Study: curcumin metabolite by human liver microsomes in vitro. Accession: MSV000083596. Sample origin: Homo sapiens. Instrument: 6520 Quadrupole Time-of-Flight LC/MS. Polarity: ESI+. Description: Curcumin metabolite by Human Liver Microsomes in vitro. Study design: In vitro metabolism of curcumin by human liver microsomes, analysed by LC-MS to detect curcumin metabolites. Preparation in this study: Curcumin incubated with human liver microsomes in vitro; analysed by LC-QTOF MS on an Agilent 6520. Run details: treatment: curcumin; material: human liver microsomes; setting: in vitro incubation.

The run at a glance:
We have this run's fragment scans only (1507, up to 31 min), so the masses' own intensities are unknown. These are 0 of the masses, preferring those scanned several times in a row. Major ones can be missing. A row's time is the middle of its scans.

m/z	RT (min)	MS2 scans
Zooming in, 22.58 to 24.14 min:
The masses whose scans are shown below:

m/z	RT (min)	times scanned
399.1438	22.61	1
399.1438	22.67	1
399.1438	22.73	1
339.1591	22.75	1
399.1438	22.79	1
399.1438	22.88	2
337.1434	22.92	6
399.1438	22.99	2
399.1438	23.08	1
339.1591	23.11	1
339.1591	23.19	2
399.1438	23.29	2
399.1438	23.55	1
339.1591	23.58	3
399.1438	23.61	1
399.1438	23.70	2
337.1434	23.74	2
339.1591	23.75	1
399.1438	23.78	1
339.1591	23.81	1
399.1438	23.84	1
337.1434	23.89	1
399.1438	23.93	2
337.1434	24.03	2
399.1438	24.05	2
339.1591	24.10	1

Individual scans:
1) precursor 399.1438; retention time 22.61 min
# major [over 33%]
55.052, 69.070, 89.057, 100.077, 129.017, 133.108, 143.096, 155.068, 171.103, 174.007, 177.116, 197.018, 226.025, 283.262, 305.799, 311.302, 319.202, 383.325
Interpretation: By mass alone: 69.070 C5H9+. No formula scored well. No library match.

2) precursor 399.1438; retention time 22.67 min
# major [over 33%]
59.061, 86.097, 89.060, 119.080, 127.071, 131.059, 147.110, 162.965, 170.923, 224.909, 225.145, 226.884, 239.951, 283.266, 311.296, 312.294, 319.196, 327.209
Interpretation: By mass alone: 89.060 C4H9O2+, 86.097 C5H12N+, 59.061 C2H7N2+. Often a marker: 89.060 (polyethylene glycol unit), 86.097 (leucine or isoleucine immonium); isomers are possible. No formula scored well. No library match.

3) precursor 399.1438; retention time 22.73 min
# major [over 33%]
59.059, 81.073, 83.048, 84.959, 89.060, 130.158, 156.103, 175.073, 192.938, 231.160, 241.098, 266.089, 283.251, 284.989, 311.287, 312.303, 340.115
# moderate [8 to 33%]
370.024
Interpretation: By mass alone: 130.158 C8H20N+, 89.060 C4H9O2+, 59.059 C2H7N2+. Often a marker: 89.060 (polyethylene glycol unit); isomers are possible. No formula scored well. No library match.

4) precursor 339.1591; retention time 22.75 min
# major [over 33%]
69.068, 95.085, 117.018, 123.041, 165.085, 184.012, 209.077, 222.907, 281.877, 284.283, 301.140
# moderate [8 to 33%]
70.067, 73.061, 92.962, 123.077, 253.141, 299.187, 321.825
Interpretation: Best ion formula, uncertain: C21H23O4+. Much of the strong signal is not assigned to this ion.

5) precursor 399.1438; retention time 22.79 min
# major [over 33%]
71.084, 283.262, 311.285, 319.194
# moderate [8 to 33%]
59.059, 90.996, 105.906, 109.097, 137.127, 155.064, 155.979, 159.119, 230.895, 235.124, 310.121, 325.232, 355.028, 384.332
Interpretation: By mass alone: 59.059 C2H7N2+. No formula scored well. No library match.

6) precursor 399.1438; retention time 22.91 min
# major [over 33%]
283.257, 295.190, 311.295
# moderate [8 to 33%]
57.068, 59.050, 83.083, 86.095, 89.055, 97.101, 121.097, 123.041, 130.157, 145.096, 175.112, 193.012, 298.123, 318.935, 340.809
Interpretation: By mass alone: 145.096 C6H13N2O2+, 97.101 C7H13+, 86.095 C5H12N+, 59.050 C3H7O+. Often a marker: 86.095 (leucine or isoleucine immonium); isomers are possible. No formula scored well. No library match.

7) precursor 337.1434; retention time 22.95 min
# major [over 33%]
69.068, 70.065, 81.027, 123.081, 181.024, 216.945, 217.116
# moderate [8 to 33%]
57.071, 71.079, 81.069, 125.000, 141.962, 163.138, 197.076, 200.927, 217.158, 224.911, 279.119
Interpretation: By mass alone: 81.069 C6H9+, 70.065 C4H8N+. Often a marker: 70.065 (proline immonium); isomers are possible. No formula scored well. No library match.

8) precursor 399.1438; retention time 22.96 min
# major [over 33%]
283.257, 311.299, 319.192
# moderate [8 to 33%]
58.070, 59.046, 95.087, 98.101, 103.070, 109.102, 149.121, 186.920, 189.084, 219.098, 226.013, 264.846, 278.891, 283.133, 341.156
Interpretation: No formula scored well. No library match.

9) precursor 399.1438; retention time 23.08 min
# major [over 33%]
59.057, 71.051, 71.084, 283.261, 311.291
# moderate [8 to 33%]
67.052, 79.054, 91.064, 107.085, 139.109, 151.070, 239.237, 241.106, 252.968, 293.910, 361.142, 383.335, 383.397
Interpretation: By mass alone: 107.085 C8H11+, 79.054 C6H7+. No formula scored well. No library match.

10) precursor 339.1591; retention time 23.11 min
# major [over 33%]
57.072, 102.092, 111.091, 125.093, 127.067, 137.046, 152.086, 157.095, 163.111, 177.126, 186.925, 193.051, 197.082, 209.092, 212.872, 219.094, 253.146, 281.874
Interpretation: Best ion formula, uncertain: C21H23O4+. A better scan would help confirm this. Much of the strong signal is not assigned to this ion.

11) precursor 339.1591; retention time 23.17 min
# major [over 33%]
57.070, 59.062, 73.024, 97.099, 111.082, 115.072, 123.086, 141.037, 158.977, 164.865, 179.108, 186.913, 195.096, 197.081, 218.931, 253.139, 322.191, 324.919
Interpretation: Best ion formula, uncertain: C21H23O4+. A better scan would help confirm this. Much of the strong signal is not assigned to this ion.

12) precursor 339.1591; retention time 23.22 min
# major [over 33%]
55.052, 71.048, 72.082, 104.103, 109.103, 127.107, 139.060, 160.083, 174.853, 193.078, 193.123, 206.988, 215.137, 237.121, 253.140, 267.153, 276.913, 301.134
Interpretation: Best ion formula, uncertain: C21H23O4+. A better scan would help confirm this. Much of the strong signal is not assigned to this ion.

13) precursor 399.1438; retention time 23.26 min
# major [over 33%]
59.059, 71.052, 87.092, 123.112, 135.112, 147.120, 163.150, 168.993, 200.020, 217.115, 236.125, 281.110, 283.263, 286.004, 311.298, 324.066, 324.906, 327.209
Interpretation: By mass alone: 135.112 C5H15N2O2+, 87.092 C4H11N2+. No formula scored well. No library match.

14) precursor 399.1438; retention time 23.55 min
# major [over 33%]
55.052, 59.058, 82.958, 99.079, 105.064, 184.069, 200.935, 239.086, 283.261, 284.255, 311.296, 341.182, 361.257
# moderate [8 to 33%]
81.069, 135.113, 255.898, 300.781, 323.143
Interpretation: By mass alone: 81.069 C6H9+. No formula scored well. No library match.

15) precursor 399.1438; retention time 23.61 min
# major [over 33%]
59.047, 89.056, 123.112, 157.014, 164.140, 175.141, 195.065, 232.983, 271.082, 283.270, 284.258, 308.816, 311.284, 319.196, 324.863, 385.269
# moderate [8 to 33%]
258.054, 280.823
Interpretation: No formula scored well. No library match.

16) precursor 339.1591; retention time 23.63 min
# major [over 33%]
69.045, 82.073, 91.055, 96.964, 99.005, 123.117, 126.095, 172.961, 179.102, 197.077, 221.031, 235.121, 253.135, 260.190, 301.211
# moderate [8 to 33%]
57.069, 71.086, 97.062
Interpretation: By mass alone: 123.117 C9H15+, 91.055 C7H7+, 71.086 C5H11+, 69.045 C3H5N2+. Often a marker: 91.055 (benzyl or tropylium); isomers are possible. No formula scored well. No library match.

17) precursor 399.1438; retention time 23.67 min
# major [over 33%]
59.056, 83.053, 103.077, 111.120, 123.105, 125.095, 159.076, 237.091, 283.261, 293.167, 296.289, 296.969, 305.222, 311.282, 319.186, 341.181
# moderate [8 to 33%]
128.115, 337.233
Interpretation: Best ion formula, uncertain: C22H23O7+. Much of the strong signal is not assigned to this ion.

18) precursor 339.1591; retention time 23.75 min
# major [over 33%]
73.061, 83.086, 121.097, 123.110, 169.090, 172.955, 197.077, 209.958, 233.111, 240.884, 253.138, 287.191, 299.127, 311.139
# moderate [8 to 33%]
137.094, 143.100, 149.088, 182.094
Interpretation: By mass alone: 121.097 C4H13N2O2+, 83.086 C6H11+. No formula scored well. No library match.

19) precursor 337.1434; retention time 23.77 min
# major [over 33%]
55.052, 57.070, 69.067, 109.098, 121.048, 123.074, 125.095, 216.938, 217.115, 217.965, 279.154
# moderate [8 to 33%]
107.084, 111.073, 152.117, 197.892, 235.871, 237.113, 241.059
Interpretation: By mass alone: 107.084 C8H11+, 57.070 C4H9+. No formula scored well. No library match.

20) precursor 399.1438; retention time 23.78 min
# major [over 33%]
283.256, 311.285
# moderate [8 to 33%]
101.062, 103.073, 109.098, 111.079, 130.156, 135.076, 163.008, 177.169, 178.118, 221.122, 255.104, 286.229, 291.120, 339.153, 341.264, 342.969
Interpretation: Best ion formula, uncertain: C22H23O7+. A better scan would help confirm this. Much of the strong signal is not assigned to this ion.

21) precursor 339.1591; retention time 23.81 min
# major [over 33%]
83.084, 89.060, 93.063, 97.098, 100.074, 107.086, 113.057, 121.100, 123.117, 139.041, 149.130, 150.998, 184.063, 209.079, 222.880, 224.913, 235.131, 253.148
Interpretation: Best ion formula, uncertain: C21H23O4+. Much of the strong signal is not assigned to this ion.

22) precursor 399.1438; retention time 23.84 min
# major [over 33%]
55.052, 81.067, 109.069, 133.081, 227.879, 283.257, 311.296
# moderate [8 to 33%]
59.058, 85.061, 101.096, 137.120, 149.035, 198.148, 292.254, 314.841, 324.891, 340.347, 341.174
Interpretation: Best ion formula, uncertain: C22H23O7+. A better scan would help confirm this. Much of the strong signal is not assigned to this ion.

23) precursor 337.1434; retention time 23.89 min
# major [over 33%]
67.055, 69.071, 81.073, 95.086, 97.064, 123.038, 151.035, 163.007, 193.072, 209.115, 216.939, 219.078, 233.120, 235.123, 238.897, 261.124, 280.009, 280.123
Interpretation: By mass alone: 95.086 C7H11+, 67.055 C5H7+. No formula scored well. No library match.

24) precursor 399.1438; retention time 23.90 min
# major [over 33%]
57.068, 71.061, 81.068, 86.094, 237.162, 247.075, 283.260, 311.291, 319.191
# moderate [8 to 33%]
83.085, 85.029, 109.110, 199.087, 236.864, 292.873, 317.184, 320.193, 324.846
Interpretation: Best ion formula, uncertain: C22H23O7+. A better scan would help confirm this. Much of the strong signal is not assigned to this ion.

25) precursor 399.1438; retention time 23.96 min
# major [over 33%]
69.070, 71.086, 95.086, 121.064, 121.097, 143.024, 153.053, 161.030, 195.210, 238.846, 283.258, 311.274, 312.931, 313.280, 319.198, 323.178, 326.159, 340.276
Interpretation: Best ion formula, uncertain: C22H23O7+. Much of the strong signal is not assigned to this ion.

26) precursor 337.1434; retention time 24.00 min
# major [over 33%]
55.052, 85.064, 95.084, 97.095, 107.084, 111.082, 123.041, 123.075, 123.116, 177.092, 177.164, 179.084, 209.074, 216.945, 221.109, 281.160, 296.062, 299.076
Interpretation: By mass alone: 123.116 C9H15+. No formula scored well. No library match.

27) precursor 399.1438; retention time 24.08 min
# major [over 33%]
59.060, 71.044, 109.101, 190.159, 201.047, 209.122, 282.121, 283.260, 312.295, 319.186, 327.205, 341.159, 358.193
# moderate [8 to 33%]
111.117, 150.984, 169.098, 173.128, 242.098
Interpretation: Precursor loses SO3 to 319.186. By mass alone: 111.117 C8H15+, 109.101 C8H13+, 59.060 C2H7N2+. No formula scored well. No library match.

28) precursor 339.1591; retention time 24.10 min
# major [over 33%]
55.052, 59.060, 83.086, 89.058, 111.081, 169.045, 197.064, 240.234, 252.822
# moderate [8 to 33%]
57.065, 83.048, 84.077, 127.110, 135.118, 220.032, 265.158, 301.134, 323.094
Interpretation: Precursor loses C2H2O3 to 265.158. By mass alone: 111.081 C7H11O+, 83.086 C6H11+, 59.060 C2H7N2+. No formula scored well. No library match.

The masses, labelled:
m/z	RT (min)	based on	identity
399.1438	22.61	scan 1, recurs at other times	not assigned (perhaps background, or a peak's tail)
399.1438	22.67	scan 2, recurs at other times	not assigned (perhaps background, or a peak's tail)
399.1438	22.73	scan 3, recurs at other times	not assigned (perhaps background, or a peak's tail)
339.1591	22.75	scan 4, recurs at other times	tentatively C21H23O4+ (the spectrum may be mixed) (perhaps background, or a peak's tail)
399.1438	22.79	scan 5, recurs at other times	not assigned (perhaps background, or a peak's tail)
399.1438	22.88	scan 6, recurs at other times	not assigned (perhaps background, or a peak's tail)
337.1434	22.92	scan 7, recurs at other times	not assigned (perhaps background, or a peak's tail)
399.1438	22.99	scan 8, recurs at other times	not assigned (perhaps background, or a peak's tail)
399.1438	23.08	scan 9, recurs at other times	not assigned (perhaps background, or a peak's tail)
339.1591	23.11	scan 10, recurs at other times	tentatively C21H23O4+ (the spectrum may be mixed) (perhaps background, or a peak's tail)
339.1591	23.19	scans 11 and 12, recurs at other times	tentatively C21H23O4+ (the spectrum may be mixed) (perhaps background, or a peak's tail)
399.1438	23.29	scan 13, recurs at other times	not assigned (perhaps background, or a peak's tail)
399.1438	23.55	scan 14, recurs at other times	not assigned (perhaps background, or a peak's tail)
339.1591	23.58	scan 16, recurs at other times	not assigned (perhaps background, or a peak's tail)
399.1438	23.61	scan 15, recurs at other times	not assigned (perhaps background, or a peak's tail)
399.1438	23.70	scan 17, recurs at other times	tentatively C22H23O7+ (the spectrum may be mixed) (perhaps background, or a peak's tail)
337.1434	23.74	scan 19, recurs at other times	not assigned (perhaps background, or a peak's tail)
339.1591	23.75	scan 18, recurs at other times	not assigned (perhaps background, or a peak's tail)
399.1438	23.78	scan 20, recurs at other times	tentatively C22H23O7+ (the spectrum may be mixed) (perhaps background, or a peak's tail)
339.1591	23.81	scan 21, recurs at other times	tentatively C21H23O4+ (the spectrum may be mixed) (perhaps background, or a peak's tail)
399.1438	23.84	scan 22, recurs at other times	tentatively C22H23O7+ (the spectrum may be mixed) (perhaps background, or a peak's tail)
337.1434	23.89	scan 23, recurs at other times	not assigned (perhaps background, or a peak's tail)
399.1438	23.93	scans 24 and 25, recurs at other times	tentatively C22H23O7+ (the spectrum may be mixed) (perhaps background, or a peak's tail)
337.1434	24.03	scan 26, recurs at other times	not assigned (perhaps background, or a peak's tail)
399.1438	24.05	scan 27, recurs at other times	not assigned (perhaps background, or a peak's tail)
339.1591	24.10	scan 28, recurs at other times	not assigned (perhaps background, or a peak's tail)